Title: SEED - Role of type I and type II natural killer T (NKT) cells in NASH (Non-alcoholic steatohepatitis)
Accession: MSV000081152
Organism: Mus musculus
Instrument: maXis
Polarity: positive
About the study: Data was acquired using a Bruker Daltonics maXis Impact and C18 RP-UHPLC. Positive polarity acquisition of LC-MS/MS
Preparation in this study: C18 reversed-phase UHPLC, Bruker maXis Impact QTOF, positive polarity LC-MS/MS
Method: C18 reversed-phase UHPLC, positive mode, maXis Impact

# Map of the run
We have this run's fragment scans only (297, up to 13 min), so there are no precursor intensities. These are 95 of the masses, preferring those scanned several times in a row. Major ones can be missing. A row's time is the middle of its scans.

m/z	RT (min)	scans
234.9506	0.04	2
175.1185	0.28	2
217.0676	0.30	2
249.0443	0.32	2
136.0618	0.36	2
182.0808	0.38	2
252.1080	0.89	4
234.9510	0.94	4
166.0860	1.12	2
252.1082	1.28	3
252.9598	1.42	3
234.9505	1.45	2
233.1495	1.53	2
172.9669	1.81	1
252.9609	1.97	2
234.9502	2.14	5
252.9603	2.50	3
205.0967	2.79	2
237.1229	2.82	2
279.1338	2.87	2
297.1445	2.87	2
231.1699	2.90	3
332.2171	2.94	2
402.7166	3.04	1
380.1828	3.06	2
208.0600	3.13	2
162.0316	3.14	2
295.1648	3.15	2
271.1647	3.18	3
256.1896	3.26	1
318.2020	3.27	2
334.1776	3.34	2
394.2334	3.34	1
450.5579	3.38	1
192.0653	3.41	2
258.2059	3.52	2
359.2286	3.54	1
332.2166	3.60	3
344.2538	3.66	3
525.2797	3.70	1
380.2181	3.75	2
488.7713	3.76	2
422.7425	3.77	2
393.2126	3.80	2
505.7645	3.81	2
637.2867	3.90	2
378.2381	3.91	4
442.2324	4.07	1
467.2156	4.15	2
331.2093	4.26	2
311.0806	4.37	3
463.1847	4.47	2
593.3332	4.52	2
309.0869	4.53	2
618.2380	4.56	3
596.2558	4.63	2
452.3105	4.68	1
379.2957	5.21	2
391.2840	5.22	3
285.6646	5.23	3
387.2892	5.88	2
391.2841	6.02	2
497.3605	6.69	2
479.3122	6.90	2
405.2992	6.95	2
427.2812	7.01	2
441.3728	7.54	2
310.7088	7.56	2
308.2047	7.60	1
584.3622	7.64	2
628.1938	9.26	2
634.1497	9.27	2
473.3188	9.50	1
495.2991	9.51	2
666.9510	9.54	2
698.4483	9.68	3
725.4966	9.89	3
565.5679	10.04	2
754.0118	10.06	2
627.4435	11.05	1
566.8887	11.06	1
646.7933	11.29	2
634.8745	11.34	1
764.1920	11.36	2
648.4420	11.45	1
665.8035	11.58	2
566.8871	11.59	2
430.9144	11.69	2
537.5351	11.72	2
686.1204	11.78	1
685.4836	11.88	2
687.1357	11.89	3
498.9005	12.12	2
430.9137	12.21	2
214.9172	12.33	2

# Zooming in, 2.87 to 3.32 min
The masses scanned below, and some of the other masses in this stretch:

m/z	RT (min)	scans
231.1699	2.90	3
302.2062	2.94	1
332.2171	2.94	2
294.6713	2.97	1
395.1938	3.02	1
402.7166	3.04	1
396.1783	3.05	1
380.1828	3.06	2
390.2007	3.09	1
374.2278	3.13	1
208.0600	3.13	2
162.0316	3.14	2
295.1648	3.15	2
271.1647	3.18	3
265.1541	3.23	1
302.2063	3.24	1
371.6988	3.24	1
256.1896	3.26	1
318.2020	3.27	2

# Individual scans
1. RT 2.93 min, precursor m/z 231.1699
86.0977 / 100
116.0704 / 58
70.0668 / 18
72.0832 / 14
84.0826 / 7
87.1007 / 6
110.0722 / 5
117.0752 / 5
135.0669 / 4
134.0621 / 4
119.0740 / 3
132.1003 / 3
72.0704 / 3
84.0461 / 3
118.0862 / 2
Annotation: Composition C11H23N2O3+; not identified further. This scan alone may not settle the call.

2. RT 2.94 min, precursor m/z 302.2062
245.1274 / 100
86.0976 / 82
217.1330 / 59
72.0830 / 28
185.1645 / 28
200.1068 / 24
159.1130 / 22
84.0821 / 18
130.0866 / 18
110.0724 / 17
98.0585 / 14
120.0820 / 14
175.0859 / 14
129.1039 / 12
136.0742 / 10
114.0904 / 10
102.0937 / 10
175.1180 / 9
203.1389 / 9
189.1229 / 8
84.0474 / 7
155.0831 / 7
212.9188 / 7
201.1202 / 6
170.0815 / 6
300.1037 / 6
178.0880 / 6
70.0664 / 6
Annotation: Ion formula probably C14H28N3O4+.

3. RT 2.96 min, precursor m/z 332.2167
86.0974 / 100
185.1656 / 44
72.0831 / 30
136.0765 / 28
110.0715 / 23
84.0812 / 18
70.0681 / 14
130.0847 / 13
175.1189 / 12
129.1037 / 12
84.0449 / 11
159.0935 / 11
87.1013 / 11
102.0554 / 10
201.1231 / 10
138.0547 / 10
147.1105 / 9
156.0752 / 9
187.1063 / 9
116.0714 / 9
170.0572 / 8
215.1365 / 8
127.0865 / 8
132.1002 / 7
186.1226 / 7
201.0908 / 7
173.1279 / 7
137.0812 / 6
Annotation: Composition C15H30N3O5+; not identified further. This scan alone may not settle the call.

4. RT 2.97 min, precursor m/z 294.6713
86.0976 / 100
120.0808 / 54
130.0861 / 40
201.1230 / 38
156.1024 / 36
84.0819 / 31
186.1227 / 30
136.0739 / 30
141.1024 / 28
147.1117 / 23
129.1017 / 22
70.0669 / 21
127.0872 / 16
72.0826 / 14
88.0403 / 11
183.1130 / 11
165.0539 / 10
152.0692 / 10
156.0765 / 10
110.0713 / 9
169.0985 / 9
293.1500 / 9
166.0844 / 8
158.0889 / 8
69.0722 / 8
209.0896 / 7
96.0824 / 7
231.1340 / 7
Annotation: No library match. No formula scored well.

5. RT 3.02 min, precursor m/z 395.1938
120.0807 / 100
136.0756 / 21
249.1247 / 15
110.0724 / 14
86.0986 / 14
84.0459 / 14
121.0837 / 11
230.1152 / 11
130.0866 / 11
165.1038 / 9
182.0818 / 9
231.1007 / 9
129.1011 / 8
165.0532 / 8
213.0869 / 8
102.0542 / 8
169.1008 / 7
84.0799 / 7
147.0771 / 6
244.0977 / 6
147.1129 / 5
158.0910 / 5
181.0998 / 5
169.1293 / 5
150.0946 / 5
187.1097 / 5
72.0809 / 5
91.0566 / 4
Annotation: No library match. No formula scored well. Low-mass fragments fit 169.1008 C13H13+, 147.1129 C6H15N2O2+, 136.0756 C8H10NO+, 130.0866 C6H12NO2+, 120.0807 C8H10N+, 102.0542 C4H8NO2+.

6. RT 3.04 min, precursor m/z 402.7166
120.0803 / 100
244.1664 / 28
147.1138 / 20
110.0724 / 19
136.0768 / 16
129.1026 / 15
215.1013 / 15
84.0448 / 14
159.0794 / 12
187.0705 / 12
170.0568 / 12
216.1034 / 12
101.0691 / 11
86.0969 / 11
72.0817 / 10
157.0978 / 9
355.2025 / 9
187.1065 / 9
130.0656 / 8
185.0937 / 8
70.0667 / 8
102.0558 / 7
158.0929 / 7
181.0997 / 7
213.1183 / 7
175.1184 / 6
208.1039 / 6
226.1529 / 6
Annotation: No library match. No formula scored well. Low-mass fragments fit 130.0656 C9H8N+, 129.1026 C6H13N2O+, 120.0803 C8H10N+, 86.0969 C5H12N+, 84.0448 C4H6NO+.

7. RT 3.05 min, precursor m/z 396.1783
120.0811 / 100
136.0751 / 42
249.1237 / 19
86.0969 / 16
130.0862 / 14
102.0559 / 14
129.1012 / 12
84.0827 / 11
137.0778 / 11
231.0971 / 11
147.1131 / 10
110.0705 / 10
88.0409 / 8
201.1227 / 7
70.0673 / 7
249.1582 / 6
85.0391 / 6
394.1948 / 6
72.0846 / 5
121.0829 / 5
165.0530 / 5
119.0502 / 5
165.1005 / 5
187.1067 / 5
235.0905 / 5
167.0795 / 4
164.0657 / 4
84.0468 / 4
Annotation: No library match. No formula scored well. Low-mass fragments fit 147.1131 C6H15N2O2+, 130.0862 C6H12NO2+, 120.0811 C8H10N+, 110.0705 C5H8N3+, 86.0969 C5H12N+, 85.0391 C3H5N2O+.

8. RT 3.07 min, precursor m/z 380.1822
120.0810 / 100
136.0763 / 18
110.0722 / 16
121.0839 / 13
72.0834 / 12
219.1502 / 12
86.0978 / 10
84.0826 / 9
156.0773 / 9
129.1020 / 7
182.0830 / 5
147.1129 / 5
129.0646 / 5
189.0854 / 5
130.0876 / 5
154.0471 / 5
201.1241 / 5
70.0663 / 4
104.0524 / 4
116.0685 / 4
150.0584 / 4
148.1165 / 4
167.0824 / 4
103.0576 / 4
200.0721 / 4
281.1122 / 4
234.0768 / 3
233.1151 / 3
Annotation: Likely formula C18H25N3O6 ([M+H]+, ion C18H26N3O6+).
Structure candidates for C18H25N3O6 [M+H]+, most likely first: Val-Phe-Asp, CC(C)C(N)C(=O)NC(Cc1ccccc1)C(=O)NC(CC(=O)O)C(=O)O: 20%; not listed: 80%
Peak assignments: 120.0810 C8H10N+; 129.1020 C6H13N2O+; 136.0763 C8H10NO+; 147.1129 C6H15N2O2+; 156.0773 C6H10N3O2+; 201.1241 C9H17N2O3+

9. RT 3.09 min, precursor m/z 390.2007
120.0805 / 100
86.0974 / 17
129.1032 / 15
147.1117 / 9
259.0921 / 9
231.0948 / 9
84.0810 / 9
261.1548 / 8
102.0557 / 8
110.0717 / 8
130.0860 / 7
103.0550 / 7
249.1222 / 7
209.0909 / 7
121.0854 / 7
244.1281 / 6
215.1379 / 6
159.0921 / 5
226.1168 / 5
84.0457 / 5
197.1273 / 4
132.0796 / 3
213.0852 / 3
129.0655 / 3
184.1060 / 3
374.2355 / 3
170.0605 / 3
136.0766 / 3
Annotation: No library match. No formula scored well. Low-mass fragments fit 159.0921 C10H11N2+, 130.0860 C6H12NO2+, 120.0805 C8H10N+, 84.0810 C5H10N+.

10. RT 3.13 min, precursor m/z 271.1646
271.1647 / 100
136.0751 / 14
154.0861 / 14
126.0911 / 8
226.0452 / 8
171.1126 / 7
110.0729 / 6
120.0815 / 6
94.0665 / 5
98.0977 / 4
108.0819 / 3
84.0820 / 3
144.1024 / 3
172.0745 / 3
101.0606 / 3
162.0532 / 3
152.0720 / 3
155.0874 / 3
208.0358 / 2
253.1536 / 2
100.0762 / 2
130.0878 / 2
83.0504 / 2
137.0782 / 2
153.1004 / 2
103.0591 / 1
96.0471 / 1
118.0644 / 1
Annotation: Likely formula C13H22N2O4 ([M+H]+, ion C13H23N2O4+). This scan alone may not settle the call.
Peak assignments: 100.0762 C5H10NO+; 118.0644 C8H8N+; 120.0815 C8H10N+; 126.0911 C7H12NO+; 136.0751 C8H10NO+; 144.1024 C7H14NO2+; 154.0861 C8H12NO2+; 171.1126 C8H15N2O2+; 172.0745 C11H10NO+; 253.1536 C13H21N2O3+ (H2O lost); 271.1647 precursor

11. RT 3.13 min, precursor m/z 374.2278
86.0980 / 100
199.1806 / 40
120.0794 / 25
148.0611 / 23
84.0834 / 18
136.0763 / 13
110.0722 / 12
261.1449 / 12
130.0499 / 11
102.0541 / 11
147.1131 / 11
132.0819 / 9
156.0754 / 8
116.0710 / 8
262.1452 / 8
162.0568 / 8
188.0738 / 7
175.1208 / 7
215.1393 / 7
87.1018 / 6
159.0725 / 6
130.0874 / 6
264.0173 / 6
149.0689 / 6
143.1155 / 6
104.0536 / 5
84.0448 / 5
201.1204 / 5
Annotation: Composition C17H32N3O6+; not identified further.

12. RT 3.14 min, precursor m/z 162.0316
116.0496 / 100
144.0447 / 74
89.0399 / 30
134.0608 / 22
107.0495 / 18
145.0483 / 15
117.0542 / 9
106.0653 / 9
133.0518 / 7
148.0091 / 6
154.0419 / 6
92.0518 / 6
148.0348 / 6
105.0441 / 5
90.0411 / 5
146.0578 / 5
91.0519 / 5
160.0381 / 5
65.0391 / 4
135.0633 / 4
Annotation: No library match. No formula scored well.

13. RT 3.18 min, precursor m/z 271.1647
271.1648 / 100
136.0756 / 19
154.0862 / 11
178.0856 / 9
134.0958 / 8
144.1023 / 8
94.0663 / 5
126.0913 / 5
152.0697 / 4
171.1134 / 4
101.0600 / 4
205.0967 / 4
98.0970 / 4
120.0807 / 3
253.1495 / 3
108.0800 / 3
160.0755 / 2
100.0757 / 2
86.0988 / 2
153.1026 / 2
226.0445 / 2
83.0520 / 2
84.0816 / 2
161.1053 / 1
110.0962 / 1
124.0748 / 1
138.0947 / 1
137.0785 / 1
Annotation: Likely formula C13H22N2O4 ([M+H]+, ion C13H23N2O4+). This scan alone may not settle the call.
Peak assignments: 84.0816 C5H10N+; 98.0970 C6H12N+; 100.0757 C5H10NO+; 101.0600 C5H9O2+; 108.0800 C7H10N+; 110.0962 C7H12N+; 120.0807 C8H10N+; 124.0748 C7H10NO+; 126.0913 C7H12NO+; 134.0958 C9H12N+; 136.0756 C8H10NO+; 144.1023 C7H14NO2+; 152.0697 C8H10NO2+; 153.1026 C8H13N2O+; 154.0862 C8H12NO2+; 160.0755 C10H10NO+; 171.1134 C8H15N2O2+; 178.0856 C10H12NO2+; 205.0967 C11H13N2O2+; 271.1648 precursor

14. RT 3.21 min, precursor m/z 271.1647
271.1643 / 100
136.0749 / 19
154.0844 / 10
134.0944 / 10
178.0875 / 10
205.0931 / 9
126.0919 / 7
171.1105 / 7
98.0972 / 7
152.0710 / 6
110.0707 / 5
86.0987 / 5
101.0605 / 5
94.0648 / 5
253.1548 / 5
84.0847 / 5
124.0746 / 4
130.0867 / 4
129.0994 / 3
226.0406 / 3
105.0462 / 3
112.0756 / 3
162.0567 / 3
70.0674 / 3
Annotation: Likely formula C13H22N2O4 ([M+H]+, ion C13H23N2O4+). This scan alone may not settle the call.
Peak assignments: 94.0648 C6H8N+; 98.0972 C6H12N+; 101.0605 C5H9O2+; 112.0756 C6H10NO+; 124.0746 C7H10NO+; 126.0919 C7H12NO+; 130.0867 C6H12NO2+; 136.0749 C8H10NO+; 152.0710 C8H10NO2+; 253.1548 C13H21N2O3+ (H2O lost); 271.1643 precursor

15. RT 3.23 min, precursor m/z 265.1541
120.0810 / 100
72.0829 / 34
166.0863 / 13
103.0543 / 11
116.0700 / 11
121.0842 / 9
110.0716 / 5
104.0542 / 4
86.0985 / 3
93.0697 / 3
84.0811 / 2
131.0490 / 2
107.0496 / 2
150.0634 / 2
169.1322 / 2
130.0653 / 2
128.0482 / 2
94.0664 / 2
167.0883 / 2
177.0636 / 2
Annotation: Likely formula C14H20N2O3 ([M+H]+, ion C14H21N2O3+). Likely class: Carboxylic acids and derivatives.
Structure candidates for C14H20N2O3 [M+H]+, most likely first: Valylphenylalanine, CC(C)C(N)C(=O)NC(Cc1ccccc1)C(=O)O: 10%; not listed: 90%
Peak assignments: 103.0543 C8H7+; 116.0700 C5H10NO2+; 120.0810 C8H10N+; 166.0863 C9H12NO2+ (C5H9NO lost)

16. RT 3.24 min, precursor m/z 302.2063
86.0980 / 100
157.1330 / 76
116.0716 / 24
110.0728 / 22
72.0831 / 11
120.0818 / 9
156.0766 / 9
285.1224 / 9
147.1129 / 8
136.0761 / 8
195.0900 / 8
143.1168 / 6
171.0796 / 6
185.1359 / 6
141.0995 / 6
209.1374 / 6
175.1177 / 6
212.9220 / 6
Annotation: Composition C14H28N3O4+; not identified further. This scan alone may not settle the call.

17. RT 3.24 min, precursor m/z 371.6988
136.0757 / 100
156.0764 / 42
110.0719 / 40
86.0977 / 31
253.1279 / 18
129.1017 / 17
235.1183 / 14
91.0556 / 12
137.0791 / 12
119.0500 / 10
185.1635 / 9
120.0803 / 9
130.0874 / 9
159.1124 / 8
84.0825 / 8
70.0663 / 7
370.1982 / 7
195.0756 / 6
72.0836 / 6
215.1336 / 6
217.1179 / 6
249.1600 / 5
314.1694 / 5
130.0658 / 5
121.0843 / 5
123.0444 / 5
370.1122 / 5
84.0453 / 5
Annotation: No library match. No formula scored well. Low-mass fragments fit 159.1124 C7H15N2O2+, 156.0764 C6H10N3O2+, 136.0757 C8H10NO+, 123.0444 C7H7O2+, 120.0803 C8H10N+.

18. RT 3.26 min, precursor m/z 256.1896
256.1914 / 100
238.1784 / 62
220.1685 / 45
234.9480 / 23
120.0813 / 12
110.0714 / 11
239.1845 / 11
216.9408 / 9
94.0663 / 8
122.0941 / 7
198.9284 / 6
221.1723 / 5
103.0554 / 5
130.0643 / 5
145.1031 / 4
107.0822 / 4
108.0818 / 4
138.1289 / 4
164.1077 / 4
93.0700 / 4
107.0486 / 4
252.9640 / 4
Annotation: Composition C14H26NO3+; not identified further. This scan alone may not settle the call.

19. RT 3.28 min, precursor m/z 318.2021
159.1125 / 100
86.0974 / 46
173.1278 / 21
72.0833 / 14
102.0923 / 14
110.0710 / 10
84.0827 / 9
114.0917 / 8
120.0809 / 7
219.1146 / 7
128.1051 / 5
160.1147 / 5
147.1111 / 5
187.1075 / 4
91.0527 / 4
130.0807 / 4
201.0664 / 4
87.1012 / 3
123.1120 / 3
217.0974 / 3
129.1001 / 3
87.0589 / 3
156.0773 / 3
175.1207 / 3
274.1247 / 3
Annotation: Likely formula C14H27N3O5 ([M+H]+, ion C14H28N3O5+). This scan alone may not settle the call.
Structure candidates for C14H27N3O5 [M+H]+, most likely first: Ser-Val-Leu, CC(C)CC(NC(=O)C(NC(=O)C(N)CO)C(C)C)C(=O)O: 7%; Ser-Val-Ile, CCC(C)C(NC(=O)C(NC(=O)C(N)CO)C(C)C)C(=O)O: 5%; Ser-Leu-Val, CC(C)CC(NC(=O)C(N)CO)C(=O)NC(C(=O)O)C(C)C: 3%; not listed: 85%
Peak assignments: 110.0710 C5H8N3+; 114.0917 C6H12NO+; 120.0809 C8H10N+; 159.1125 C7H15N2O2+; 173.1278 C8H17N2O2+; 187.1075 C8H15N2O3+

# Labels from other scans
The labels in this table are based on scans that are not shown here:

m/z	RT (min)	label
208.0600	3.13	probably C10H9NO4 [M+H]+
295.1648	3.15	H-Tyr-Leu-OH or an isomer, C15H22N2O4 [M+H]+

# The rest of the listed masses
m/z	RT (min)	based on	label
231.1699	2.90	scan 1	probably C11H23N2O3+
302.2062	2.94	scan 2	tentatively C14H28N3O4+
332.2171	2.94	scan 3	probably C15H30N3O5+
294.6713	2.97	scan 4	not assigned
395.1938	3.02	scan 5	not assigned
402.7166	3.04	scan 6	not assigned
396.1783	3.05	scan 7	not assigned
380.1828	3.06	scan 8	probably C18H25N3O6 [M+H]+
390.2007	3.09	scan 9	not assigned
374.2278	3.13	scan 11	probably C17H32N3O6+
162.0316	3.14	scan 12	not assigned
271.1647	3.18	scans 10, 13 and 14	probably C13H22N2O4 [M+H]+
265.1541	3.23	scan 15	probably C14H20N2O3 [M+H]+
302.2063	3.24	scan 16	probably C14H28N3O4+
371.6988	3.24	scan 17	not assigned
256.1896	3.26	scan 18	probably C14H26NO3+
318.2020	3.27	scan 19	probably C14H27N3O5 [M+H]+